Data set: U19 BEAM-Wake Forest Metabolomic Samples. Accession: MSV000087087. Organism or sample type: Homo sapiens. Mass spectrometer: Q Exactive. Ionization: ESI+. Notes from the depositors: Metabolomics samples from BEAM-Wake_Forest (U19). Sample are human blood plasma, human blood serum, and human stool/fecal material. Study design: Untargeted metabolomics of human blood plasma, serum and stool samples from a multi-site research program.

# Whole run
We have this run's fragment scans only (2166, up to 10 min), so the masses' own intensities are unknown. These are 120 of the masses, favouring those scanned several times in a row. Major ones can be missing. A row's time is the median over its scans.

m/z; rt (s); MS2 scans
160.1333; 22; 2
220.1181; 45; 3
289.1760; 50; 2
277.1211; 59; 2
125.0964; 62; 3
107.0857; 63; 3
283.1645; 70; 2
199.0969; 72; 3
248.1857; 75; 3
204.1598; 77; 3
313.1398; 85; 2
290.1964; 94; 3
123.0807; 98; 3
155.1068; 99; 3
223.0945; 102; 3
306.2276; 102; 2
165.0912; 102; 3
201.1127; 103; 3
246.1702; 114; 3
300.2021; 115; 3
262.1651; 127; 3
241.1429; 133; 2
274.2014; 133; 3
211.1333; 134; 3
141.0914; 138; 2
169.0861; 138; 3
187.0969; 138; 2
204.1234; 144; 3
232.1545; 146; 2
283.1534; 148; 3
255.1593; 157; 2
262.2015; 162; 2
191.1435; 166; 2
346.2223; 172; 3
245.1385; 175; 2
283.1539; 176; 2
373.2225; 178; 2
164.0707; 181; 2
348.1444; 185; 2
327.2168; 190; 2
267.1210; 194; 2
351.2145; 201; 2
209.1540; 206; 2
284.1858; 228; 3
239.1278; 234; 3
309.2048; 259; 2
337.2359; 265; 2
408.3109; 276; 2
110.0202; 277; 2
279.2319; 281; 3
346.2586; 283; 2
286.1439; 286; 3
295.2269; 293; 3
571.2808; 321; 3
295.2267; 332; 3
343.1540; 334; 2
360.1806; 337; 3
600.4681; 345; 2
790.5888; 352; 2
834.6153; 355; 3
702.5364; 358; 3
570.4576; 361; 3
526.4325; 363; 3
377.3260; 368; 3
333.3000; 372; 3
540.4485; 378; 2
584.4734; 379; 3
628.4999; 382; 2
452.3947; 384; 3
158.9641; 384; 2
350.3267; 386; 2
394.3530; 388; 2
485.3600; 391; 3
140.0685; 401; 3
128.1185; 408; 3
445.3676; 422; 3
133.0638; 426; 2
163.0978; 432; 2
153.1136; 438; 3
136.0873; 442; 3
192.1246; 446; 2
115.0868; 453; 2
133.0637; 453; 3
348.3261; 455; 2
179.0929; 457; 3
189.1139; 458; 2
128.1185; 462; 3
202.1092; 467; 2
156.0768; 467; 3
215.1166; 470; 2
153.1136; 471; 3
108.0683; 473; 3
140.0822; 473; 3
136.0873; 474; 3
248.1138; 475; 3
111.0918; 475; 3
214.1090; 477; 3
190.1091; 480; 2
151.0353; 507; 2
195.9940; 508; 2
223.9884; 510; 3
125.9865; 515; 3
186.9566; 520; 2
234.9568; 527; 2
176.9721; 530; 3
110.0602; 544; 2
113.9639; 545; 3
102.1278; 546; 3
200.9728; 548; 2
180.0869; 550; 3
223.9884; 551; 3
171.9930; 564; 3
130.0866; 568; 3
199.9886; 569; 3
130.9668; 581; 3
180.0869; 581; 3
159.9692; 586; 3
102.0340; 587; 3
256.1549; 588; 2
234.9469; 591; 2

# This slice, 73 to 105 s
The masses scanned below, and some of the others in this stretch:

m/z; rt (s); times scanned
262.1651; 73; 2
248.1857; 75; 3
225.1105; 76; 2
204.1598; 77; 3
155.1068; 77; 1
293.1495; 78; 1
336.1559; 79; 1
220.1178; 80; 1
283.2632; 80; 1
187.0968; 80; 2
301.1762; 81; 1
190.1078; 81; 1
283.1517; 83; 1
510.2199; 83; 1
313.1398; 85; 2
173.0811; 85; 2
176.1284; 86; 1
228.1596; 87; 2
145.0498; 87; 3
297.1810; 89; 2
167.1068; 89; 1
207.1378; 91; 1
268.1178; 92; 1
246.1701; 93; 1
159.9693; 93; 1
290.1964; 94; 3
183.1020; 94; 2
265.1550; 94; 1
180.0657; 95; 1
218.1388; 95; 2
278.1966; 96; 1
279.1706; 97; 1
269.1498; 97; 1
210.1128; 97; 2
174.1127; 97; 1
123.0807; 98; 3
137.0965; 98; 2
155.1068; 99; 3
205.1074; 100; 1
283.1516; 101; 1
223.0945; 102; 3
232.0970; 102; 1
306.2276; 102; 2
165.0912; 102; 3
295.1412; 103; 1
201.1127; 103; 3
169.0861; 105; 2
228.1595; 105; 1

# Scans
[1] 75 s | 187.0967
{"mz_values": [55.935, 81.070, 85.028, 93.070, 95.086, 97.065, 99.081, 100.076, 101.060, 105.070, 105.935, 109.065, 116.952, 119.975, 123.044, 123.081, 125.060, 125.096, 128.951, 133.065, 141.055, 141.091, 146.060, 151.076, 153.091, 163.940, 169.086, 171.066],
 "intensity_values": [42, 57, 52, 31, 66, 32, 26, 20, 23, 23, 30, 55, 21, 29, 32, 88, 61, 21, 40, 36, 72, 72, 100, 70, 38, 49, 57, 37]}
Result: Ion C9H15O4+, likely [M+H]+ of C9H14O4; structure open.
Peak assignments:
  m/z 171.066 C8H11O4+ (loss of CH4)
  m/z 169.086 C9H13O3+ (loss of H2O)
  m/z 151.076 C9H11O2+ (loss of 2 H2O)
  m/z 141.091 C8H13O2+ (loss of CH2O2)
  m/z 141.055 C7H9O3+ (loss of C2H6O)
  m/z 133.065 C9H9O+ (loss of 3 H2O)
  m/z 125.096 C8H13O+ (loss of CH2O3)
  m/z 125.060 C7H9O2+ (loss of C2H6O2)
  m/z 123.081 C8H11O+ (loss of CH2O2 + H2O)
  m/z 123.044 C7H7O2+
  m/z 109.065 C7H9O+ (loss of C2H6O3)
  m/z 105.070 C8H9+
  m/z 101.060 C5H9O2+ (loss of C4H6O2)
  m/z 99.081 C6H11O+ (loss of C3H4O3)
  m/z 97.065 C6H9O+ (loss of C3H6O3)
  m/z 95.086 C7H11+ (loss of C2H4O4)
  m/z 93.070 C7H9+ (loss of C2H6O4)
  m/z 85.028 C4H5O2+
  m/z 81.070 C6H9+

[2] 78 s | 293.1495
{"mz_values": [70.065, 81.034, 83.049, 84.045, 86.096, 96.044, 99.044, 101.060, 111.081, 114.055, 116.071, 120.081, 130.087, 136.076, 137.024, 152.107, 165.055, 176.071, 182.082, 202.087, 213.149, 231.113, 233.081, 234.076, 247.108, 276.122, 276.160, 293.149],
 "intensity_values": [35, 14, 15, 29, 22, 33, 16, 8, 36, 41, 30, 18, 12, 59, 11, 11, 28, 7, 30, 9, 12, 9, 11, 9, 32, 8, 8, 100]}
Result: Tentative composition C15H21N2O4+. Class: Carboxylic acids and derivatives.
Peak assignments:
  m/z 293.149 precursor
  m/z 276.122 C15H18NO4+ (loss of NH3)
  m/z 247.108 C13H15N2O3+ (loss of C2H6O)
  m/z 234.076 C12H12NO4+ (loss of C3H9N)
  m/z 233.081 C13H13O4+ (loss of C2H8N2)
  m/z 231.113 C13H15N2O2+ (loss of C2H6O2)
  m/z 202.087 C12H12NO2+ (loss of C3H9NO2)
  m/z 182.082 C9H12NO3+
  m/z 176.071 C10H10NO2+
  m/z 165.055 C9H9O3+
  m/z 152.107 C9H14NO+
  m/z 137.024 C7H5O3+
  m/z 136.076 C8H10NO+
  m/z 130.087 C6H12NO2+
  m/z 120.081 C8H10N+
  m/z 116.071 C5H10NO2+
  m/z 114.055 C5H8NO2+
  m/z 111.081 C7H11O+
  m/z 101.060 C5H9O2+
  m/z 99.044 C5H7O2+
  m/z 96.044 C5H6NO+
  m/z 86.096 C5H12N+
  m/z 84.045 C4H6NO+
  m/z 83.049 C5H7O+
  m/z 81.034 C5H5O+
  m/z 70.065 C4H8N+

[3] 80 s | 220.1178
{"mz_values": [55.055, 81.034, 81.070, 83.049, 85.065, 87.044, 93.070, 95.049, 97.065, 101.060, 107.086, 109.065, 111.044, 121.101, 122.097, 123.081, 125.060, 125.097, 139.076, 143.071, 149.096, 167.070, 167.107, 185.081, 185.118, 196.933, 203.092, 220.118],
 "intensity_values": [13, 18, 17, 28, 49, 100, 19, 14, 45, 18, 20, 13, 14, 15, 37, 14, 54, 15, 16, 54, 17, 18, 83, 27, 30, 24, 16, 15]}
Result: Tentative composition C9H18NO5+.
Peak assignments:
  m/z 220.118 precursor
  m/z 203.092 C9H15O5+ (loss of NH3)
  m/z 185.081 C9H13O4+ (loss of H2O + NH3)
  m/z 167.070 C9H11O3+ (loss of 2 H2O + NH3)
  m/z 143.071 C7H11O3+ (loss of C2H7NO2)
  m/z 139.076 C8H11O2+
  m/z 125.097 C8H13O+ (loss of CH5NO4)
  m/z 125.060 C7H9O2+
  m/z 123.081 C8H11O+
  m/z 122.097 C8H12N+
  m/z 111.044 C6H7O2+
  m/z 109.065 C7H9O+
  m/z 107.086 C8H11+
  m/z 101.060 C5H9O2+
  m/z 97.065 C6H9O+
  m/z 95.049 C6H7O+
  m/z 93.070 C7H9+
  m/z 87.044 C4H7O2+
  m/z 85.065 C5H9O+
  m/z 83.049 C5H7O+
  m/z 81.070 C6H9+
  m/z 81.034 C5H5O+
  m/z 55.055 C4H7+

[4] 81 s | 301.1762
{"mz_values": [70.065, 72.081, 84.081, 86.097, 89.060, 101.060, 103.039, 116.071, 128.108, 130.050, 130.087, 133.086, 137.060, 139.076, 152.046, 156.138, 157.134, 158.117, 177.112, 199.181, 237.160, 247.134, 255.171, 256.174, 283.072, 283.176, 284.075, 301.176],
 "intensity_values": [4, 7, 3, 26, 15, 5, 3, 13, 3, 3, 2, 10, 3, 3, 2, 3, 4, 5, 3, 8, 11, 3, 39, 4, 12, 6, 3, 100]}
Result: Tentative composition C14H25N2O5+. Class: Carboxylic acids and derivatives.
Peak assignments:
  m/z 301.176 precursor
  m/z 255.171 C13H23N2O3+ (loss of CH2O2)
  m/z 237.160 C13H21N2O2+ (loss of CH2O2 + H2O)
  m/z 199.181 C11H23N2O+
  m/z 177.112 C8H17O4+
  m/z 158.117 C8H16NO2+
  m/z 157.134 C8H17N2O+
  m/z 156.138 C9H18NO+
  m/z 139.076 C8H11O2+
  m/z 137.060 C8H9O2+
  m/z 133.086 C6H13O3+
  m/z 130.087 C6H12NO2+
  m/z 130.050 C5H8NO3+
  m/z 128.108 C7H14NO+
  m/z 116.071 C5H10NO2+
  m/z 103.039 C4H7O3+
  m/z 101.060 C5H9O2+
  m/z 89.060 C4H9O2+
  m/z 86.097 C5H12N+
  m/z 84.081 C5H10N+
  m/z 72.081 C4H10N+
  m/z 70.065 C4H8N+

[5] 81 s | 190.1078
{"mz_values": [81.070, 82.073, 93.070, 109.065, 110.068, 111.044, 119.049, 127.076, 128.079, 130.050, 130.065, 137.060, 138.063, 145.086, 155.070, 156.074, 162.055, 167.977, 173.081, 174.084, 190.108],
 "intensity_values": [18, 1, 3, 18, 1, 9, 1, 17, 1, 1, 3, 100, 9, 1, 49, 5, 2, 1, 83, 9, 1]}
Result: Ion C8H16NO4+, likely [M+NH4]+ of C8H12O4; structure open.
Peak assignments:
  m/z 190.108 precursor
  m/z 173.081 C8H13O4+ (loss of NH3)
  m/z 155.070 C8H11O3+ (loss of H2O + NH3)
  m/z 137.060 C8H9O2+ (loss of 2 H2O + NH3)
  m/z 127.076 C7H11O2+ (loss of CH5NO2)
  m/z 111.044 C6H7O2+
  m/z 109.065 C7H9O+
  m/z 81.070 C6H9+

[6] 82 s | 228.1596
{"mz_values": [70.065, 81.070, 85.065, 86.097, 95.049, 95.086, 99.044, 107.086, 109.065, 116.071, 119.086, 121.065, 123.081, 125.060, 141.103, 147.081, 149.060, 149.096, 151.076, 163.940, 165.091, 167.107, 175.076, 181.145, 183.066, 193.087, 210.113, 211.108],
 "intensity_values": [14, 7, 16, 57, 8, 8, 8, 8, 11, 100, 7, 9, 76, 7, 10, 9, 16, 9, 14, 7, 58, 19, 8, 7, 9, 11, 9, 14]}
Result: Ion formula C12H22NO3+; adduct and structure open.
Peak assignments:
  m/z 167.107 C10H15O2+ (loss of C2H7NO)
  m/z 165.091 C10H13O2+
  m/z 151.076 C9H11O2+
  m/z 149.096 C10H13O+
  m/z 147.081 C10H11O+
  m/z 125.060 C7H9O2+
  m/z 123.081 C8H11O+
  m/z 121.065 C8H9O+
  m/z 119.086 C9H11+
  m/z 109.065 C7H9O+
  m/z 107.086 C8H11+
  m/z 99.044 C5H7O2+
  m/z 95.086 C7H11+
  m/z 95.049 C6H7O+
  m/z 85.065 C5H9O+
  m/z 81.070 C6H9+

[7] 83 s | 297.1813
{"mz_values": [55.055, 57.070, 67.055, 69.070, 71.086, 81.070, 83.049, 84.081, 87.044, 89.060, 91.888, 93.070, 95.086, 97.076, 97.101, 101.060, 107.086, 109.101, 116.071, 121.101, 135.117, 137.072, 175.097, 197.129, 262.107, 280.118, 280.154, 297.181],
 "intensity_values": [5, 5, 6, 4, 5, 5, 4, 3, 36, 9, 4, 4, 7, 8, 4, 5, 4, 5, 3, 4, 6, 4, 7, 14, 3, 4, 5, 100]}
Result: Ion C15H25N2O4+, likely [M+H]+ of C15H24N2O4; structure open.
Peak assignments:
  m/z 297.181 precursor
  m/z 280.154 C15H22NO4+ (loss of NH3)
  m/z 197.129 C10H17N2O2+
  m/z 175.097 C8H15O4+
  m/z 137.072 C7H9N2O+
  m/z 135.117 C10H15+
  m/z 121.101 C9H13+
  m/z 116.071 C5H10NO2+
  m/z 109.101 C8H13+
  m/z 107.086 C8H11+
  m/z 101.060 C5H9O2+
  m/z 97.101 C7H13+
  m/z 97.076 C5H9N2+
  m/z 95.086 C7H11+
  m/z 93.070 C7H9+
  m/z 87.044 C4H7O2+
  m/z 84.081 C5H10N+
  m/z 83.049 C5H7O+
  m/z 81.070 C6H9+
  m/z 71.086 C5H11+
  m/z 69.070 C5H9+
  m/z 67.055 C5H7+
  m/z 57.070 C4H9+
  m/z 55.055 C4H7+

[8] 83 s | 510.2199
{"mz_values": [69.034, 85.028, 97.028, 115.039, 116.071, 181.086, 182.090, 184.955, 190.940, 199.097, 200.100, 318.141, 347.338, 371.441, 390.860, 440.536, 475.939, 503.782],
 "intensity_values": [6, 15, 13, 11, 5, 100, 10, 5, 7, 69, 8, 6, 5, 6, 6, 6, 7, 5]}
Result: Ion C21H36NO13+, likely [M+NH4]+ of C21H32O13; structure open.
Peak assignments:
  m/z 318.141 C10H24NO10+
  m/z 199.097 C10H15O4+
  m/z 181.086 C10H13O3+
  m/z 115.039 C5H7O3+
  m/z 97.028 C5H5O2+
  m/z 85.028 C4H5O2+
  m/z 69.034 C4H5O+

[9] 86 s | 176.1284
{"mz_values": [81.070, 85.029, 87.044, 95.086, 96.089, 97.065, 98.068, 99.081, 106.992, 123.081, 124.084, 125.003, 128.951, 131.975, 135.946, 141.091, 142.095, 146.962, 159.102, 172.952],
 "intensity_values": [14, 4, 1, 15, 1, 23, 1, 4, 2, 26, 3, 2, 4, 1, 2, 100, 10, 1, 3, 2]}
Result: Ion C8H18NO3+, likely [M+NH4]+ of C8H14O3; structure open.
Peak assignments:
  m/z 141.091 C8H13O2+ (loss of H2O + NH3)
  m/z 123.081 C8H11O+ (loss of 2 H2O + NH3)
  m/z 97.065 C6H9O+
  m/z 95.086 C7H11+
  m/z 85.029 C4H5O2+
  m/z 81.070 C6H9+

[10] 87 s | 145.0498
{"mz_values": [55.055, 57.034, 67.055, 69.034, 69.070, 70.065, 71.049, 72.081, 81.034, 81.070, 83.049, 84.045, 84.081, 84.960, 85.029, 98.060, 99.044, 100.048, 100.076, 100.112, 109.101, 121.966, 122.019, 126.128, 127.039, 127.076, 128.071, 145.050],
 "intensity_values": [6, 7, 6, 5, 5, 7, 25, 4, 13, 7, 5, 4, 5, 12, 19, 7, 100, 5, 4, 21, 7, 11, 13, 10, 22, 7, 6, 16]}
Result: Ion formula C6H9O4+; adduct and structure open.
Peak assignments:
  m/z 145.050 precursor
  m/z 127.039 C6H7O3+ (loss of H2O)
  m/z 99.044 C5H7O2+ (loss of CH2O2)
  m/z 85.029 C4H5O2+ (loss of C2H4O2)
  m/z 83.049 C5H7O+ (loss of CH2O3)
  m/z 81.034 C5H5O+ (loss of CH2O2 + H2O)
  m/z 71.049 C4H7O+ (loss of C2H2O3)
  m/z 69.034 C4H5O+ (loss of C2H4O3)
  m/z 67.055 C5H7+ (loss of CH2O4)
  m/z 57.034 C3H5O+ (loss of C3H4O3)
  m/z 55.055 C4H7+ (loss of C2H2O4)

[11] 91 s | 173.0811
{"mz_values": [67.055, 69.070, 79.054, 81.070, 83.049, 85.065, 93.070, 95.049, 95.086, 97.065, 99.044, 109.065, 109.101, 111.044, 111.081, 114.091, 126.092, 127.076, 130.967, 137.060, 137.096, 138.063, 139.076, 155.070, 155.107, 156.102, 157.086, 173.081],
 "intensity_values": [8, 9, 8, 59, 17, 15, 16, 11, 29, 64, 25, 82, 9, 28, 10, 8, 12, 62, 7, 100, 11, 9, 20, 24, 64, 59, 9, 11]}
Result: Elutes with scan 5, and the two masses fit one molecule, C8H12O4, as [M+NH4]+ there and [M+H]+ here. So this ion is probably C8H13O4+.
Peak assignments:
  m/z 173.081 precursor
  m/z 155.070 C8H11O3+ (loss of H2O)
  m/z 137.060 C8H9O2+ (loss of 2 H2O)
  m/z 127.076 C7H11O2+ (loss of CH2O2)
  m/z 111.081 C7H11O+ (loss of CH2O3)
  m/z 111.044 C6H7O2+ (loss of C2H6O2)
  m/z 109.065 C7H9O+ (loss of CH2O2 + H2O)
  m/z 99.044 C5H7O2+ (loss of C3H6O2)
  m/z 97.065 C6H9O+ (loss of C2H4O3)
  m/z 95.086 C7H11+ (loss of CH2O4)
  m/z 95.049 C6H7O+ (loss of C2H6O3)
  m/z 93.070 C7H9+ (loss of CH4O4)
  m/z 85.065 C5H9O+ (loss of C3H4O3)
  m/z 83.049 C5H7O+ (loss of C3H6O3)
  m/z 81.070 C6H9+ (loss of C2H4O4)
  m/z 79.054 C6H7+ (loss of C2H6O4)
  m/z 69.070 C5H9+
  m/z 67.055 C5H7+

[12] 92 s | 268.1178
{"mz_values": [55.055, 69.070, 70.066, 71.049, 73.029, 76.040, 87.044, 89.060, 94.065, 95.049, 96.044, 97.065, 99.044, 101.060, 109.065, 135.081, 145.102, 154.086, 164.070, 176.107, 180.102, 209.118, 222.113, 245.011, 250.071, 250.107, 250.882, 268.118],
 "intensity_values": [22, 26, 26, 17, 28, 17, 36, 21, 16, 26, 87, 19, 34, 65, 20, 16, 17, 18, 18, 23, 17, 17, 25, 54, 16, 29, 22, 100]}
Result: Ion C13H18NO5+, likely [M+H]+ of C13H17NO5; structure open.
Peak assignments:
  m/z 268.118 precursor
  m/z 250.107 C13H16NO4+ (loss of H2O)
  m/z 222.113 C12H16NO3+ (loss of CH2O2)
  m/z 209.118 C12H17O3+ (loss of CHNO2)
  m/z 180.102 C10H14NO2+ (loss of C3H4O3)
  m/z 176.107 C11H14NO+ (loss of C2H4O4)
  m/z 164.070 C9H10NO2+
  m/z 154.086 C8H12NO2+
  m/z 145.102 C11H13+
  m/z 135.081 C9H11O+
  m/z 109.065 C7H9O+
  m/z 101.060 C5H9O2+
  m/z 99.044 C5H7O2+
  m/z 97.065 C6H9O+
  m/z 96.044 C5H6NO+
  m/z 95.049 C6H7O+
  m/z 94.065 C6H8N+
  m/z 89.060 C4H9O2+
  m/z 87.044 C4H7O2+
  m/z 76.040 C2H6NO2+
  m/z 73.029 C3H5O2+
  m/z 71.049 C4H7O+
  m/z 70.066 C4H8N+
  m/z 69.070 C5H9+
  m/z 55.055 C4H7+

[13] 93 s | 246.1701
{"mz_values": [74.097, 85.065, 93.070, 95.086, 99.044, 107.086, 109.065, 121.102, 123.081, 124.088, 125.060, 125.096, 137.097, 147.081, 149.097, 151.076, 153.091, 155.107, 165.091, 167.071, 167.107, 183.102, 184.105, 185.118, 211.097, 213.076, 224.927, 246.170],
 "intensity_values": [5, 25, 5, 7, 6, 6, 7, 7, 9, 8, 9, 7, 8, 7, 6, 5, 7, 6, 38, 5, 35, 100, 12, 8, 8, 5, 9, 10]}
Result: Ion formula C12H24NO4+; adduct and structure open.
Peak assignments:
  m/z 246.170 precursor
  m/z 185.118 C10H17O3+ (loss of C2H7NO)
  m/z 183.102 C10H15O3+
  m/z 167.107 C10H15O2+
  m/z 165.091 C10H13O2+
  m/z 155.107 C9H15O2+ (loss of C3H9NO2)
  m/z 153.091 C9H13O2+
  m/z 151.076 C9H11O2+
  m/z 149.097 C10H13O+
  m/z 147.081 C10H11O+
  m/z 137.097 C9H13O+
  m/z 125.096 C8H13O+
  m/z 125.060 C7H9O2+
  m/z 123.081 C8H11O+
  m/z 121.102 C9H13+
  m/z 109.065 C7H9O+
  m/z 107.086 C8H11+
  m/z 99.044 C5H7O2+
  m/z 95.086 C7H11+
  m/z 93.070 C7H9+
  m/z 85.065 C5H9O+

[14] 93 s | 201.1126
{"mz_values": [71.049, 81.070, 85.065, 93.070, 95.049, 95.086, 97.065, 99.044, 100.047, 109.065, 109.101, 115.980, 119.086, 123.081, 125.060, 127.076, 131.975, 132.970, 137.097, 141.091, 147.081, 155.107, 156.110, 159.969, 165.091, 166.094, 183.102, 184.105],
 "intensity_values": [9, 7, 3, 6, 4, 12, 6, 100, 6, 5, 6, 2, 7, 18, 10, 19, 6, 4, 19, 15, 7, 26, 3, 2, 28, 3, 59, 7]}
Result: Ion formula C10H17O4+; adduct and structure open.
Peak assignments:
  m/z 183.102 C10H15O3+ (loss of H2O)
  m/z 165.091 C10H13O2+ (loss of 2 H2O)
  m/z 155.107 C9H15O2+ (loss of CH2O2)
  m/z 147.081 C10H11O+ (loss of 3 H2O)
  m/z 141.091 C8H13O2+ (loss of C2H4O2)
  m/z 137.097 C9H13O+ (loss of CH2O2 + H2O)
  m/z 127.076 C7H11O2+ (loss of C3H6O2)
  m/z 125.060 C7H9O2+ (loss of C3H8O2)
  m/z 123.081 C8H11O+ (loss of C2H6O3)
  m/z 119.086 C9H11+
  m/z 109.101 C8H13+ (loss of C2H4O4)
  m/z 109.065 C7H9O+ (loss of C3H8O3)
  m/z 99.044 C5H7O2+
  m/z 97.065 C6H9O+
  m/z 95.086 C7H11+
  m/z 95.049 C6H7O+
  m/z 93.070 C7H9+
  m/z 81.070 C6H9+
  m/z 71.049 C4H7O+

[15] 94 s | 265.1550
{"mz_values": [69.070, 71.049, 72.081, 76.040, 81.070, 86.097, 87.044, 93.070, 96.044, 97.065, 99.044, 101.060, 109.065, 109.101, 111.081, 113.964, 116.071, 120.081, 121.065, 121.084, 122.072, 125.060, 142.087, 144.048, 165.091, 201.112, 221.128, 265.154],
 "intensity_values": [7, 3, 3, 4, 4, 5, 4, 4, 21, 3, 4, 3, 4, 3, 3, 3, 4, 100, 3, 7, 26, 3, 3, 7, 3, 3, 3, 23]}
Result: Ion C14H21N2O3+, likely [M+H]+ of C14H20N2O3; structure open. Class: Carboxylic acids and derivatives.
Peak assignments:
  m/z 265.154 precursor
  m/z 120.081 C8H10N+
  m/z 99.044 C5H7O2+
  m/z 96.044 C5H6NO+
  m/z 93.070 C7H9+
  m/z 87.044 C4H7O2+
  m/z 86.097 C5H12N+
  m/z 69.070 C5H9+

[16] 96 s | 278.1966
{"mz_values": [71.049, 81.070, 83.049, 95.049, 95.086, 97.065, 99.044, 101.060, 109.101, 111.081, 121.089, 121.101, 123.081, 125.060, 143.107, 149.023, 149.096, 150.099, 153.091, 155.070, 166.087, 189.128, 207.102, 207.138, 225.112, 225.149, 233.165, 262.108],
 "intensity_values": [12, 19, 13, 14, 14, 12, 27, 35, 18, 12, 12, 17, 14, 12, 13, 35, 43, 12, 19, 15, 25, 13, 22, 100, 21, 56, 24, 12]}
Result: Ion formula C13H28NO5+; adduct and structure open. Another ion of the same compound would help confirm this.
Peak assignments:
  m/z 225.149 C13H21O3+ (loss of 2 H2O + NH3)
  m/z 207.138 C13H19O2+
  m/z 189.128 C13H17O+
  m/z 149.096 C10H13O+
  m/z 143.107 C8H15O2+
  m/z 125.060 C7H9O2+
  m/z 123.081 C8H11O+
  m/z 121.101 C9H13+
  m/z 121.089 C8H11N+•
  m/z 111.081 C7H11O+
  m/z 109.101 C8H13+
  m/z 101.060 C5H9O2+
  m/z 99.044 C5H7O2+
  m/z 97.065 C6H9O+
  m/z 95.086 C7H11+
  m/z 95.049 C6H7O+
  m/z 83.049 C5H7O+
  m/z 81.070 C6H9+
  m/z 71.049 C4H7O+

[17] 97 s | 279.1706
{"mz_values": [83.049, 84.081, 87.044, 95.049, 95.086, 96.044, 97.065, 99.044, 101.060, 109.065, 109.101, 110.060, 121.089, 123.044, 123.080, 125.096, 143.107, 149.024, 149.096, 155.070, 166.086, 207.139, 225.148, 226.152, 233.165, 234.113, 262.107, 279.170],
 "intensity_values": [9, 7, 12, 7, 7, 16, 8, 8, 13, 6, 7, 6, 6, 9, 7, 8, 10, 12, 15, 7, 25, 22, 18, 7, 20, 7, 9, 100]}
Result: Ion C15H23N2O3+, likely [M+H]+ of C15H22N2O3; structure open.
Peak assignments:
  m/z 279.170 precursor
  m/z 234.113 C13H16NO3+ (loss of C2H7N)
  m/z 233.165 C14H21N2O+ (loss of CH2O2)
  m/z 225.148 C13H21O3+ (loss of C2H2N2)
  m/z 207.139 C13H19O2+ (loss of C2H4N2O)
  m/z 166.086 C9H12NO2+
  m/z 155.070 C8H11O3+
  m/z 149.096 C10H13O+
  m/z 149.024 C8H5O3+
  m/z 143.107 C8H15O2+
  m/z 125.096 C8H13O+
  m/z 123.080 C8H11O+
  m/z 123.044 C7H7O2+
  m/z 121.089 C8H11N+•
  m/z 110.060 C6H8NO+
  m/z 109.101 C8H13+
  m/z 109.065 C7H9O+
  m/z 101.060 C5H9O2+
  m/z 99.044 C5H7O2+
  m/z 97.065 C6H9O+
  m/z 96.044 C5H6NO+
  m/z 95.086 C7H11+
  m/z 95.049 C6H7O+
  m/z 87.044 C4H7O2+
  m/z 84.081 C5H10N+
  m/z 83.049 C5H7O+

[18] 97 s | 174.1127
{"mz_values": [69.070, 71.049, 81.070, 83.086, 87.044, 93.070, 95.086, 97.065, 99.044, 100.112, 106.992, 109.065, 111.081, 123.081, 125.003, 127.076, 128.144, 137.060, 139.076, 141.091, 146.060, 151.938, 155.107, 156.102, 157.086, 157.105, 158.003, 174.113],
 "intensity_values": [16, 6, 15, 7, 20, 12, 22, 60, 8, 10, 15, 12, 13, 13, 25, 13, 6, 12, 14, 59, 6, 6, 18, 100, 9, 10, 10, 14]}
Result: Ion formula C8H16NO3+; adduct and structure open.
Peak assignments:
  m/z 174.113 precursor
  m/z 157.086 C8H13O3+ (loss of NH3)
  m/z 156.102 C8H14NO2+ (loss of H2O)
  m/z 139.076 C8H11O2+ (loss of H2O + NH3)
  m/z 127.076 C7H11O2+ (loss of CH5NO)
  m/z 111.081 C7H11O+ (loss of CH5NO2)
  m/z 109.065 C7H9O+
  m/z 100.112 C6H14N+ (loss of C2H2O3)
  m/z 99.044 C5H7O2+ (loss of C3H9NO)
  m/z 97.065 C6H9O+ (loss of C2H7NO2)
  m/z 95.086 C7H11+ (loss of CH5NO3)
  m/z 93.070 C7H9+
  m/z 87.044 C4H7O2+ (loss of C4H9NO)
  m/z 83.086 C6H11+ (loss of C2H5NO3)
  m/z 81.070 C6H9+ (loss of C2H7NO3)
  m/z 71.049 C4H7O+
  m/z 69.070 C5H9+

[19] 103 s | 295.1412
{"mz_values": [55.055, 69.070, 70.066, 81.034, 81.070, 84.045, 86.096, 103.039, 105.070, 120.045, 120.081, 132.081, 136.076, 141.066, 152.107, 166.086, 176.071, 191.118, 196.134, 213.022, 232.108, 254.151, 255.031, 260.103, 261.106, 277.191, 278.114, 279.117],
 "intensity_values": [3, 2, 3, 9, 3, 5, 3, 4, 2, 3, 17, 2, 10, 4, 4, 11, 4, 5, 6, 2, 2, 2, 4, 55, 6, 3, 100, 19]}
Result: Ion C13H19N4O4+, likely [M+NH4]+ of C13H15N3O4; structure open.
Peak assignments:
  m/z 278.114 C13H16N3O4+ (loss of NH3)
  m/z 260.103 C13H14N3O3+ (loss of H2O + NH3)
  m/z 196.134 C11H18NO2+ (loss of C2HN3O2)
  m/z 191.118 C11H15N2O+
  m/z 176.071 C10H10NO2+
  m/z 166.086 C9H12NO2+
  m/z 141.066 C6H9N2O2+
  m/z 136.076 C8H10NO+
  m/z 120.081 C8H10N+
  m/z 84.045 C4H6NO+
  m/z 81.034 C5H5O+

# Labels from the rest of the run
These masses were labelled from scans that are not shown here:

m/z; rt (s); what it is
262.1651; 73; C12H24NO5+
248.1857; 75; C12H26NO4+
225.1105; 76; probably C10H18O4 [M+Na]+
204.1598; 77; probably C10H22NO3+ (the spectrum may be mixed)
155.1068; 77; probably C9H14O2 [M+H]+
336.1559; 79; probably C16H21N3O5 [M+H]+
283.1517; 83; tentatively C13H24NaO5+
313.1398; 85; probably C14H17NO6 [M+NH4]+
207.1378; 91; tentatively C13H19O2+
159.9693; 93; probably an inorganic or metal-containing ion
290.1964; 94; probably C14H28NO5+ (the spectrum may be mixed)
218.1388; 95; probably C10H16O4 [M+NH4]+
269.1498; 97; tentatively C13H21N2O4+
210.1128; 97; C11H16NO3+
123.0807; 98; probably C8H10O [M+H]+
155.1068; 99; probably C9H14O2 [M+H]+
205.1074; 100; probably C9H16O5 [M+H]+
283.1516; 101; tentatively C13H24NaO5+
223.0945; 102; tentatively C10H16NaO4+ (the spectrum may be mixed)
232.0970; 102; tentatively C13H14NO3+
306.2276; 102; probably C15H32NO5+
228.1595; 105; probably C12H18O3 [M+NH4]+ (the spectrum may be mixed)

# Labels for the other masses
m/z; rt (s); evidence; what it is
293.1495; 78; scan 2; tentatively C15H21N2O4+
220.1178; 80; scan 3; tentatively C9H18NO5+
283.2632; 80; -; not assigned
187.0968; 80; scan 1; probably C9H14O4 [M+H]+
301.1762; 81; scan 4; tentatively C14H25N2O5+
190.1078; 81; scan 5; probably C8H12O4 [M+NH4]+
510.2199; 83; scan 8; probably C21H32O13 [M+NH4]+
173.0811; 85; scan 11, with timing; probably [M+H]+ of the molecule that gives 190.1078 (C8H12O4)
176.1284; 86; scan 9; probably C8H14O3 [M+NH4]+
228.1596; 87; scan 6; C12H22NO3+
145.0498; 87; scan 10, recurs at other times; C6H9O4+ (perhaps background, or a peak's tail)
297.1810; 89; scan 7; probably C15H24N2O4 [M+H]+
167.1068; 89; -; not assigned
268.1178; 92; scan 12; probably C13H17NO5 [M+H]+
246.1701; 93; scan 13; C12H24NO4+
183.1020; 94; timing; probably [M+H-H2O]+ of the molecule that gives 218.1388 (C10H16O4)
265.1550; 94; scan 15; probably C14H20N2O3 [M+H]+
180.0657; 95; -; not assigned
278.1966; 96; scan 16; probably C13H28NO5+
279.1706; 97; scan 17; probably C15H22N2O3 [M+H]+
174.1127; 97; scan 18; C8H16NO3+
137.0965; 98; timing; probably [M+H-H2O]+ of the molecule that gives 155.1068 (C9H14O2)
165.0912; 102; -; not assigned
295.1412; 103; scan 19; probably C13H15N3O4 [M+NH4]+
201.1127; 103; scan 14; C10H17O4+
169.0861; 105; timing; probably [M+H-2H2O]+ of the molecule that gives 205.1074 (C9H16O5)

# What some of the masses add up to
- At 81 s, 2 masses probably come from one molecule, C8H12O4: 190.1078 [M+NH4]+ and 173.0811 [M+H]+.
- At 95 s, 2 masses probably come from one molecule, C10H16O4: 218.1388 [M+NH4]+ and 183.1020 [M+H-H2O]+.
- At 99 s, 2 masses probably come from one molecule, C9H14O2: 155.1068 [M+H]+ and 137.0965 [M+H-H2O]+.
- At 100 s, 2 masses probably come from one molecule, C9H16O5: 205.1074 [M+H]+ and 169.0861 [M+H-2H2O]+.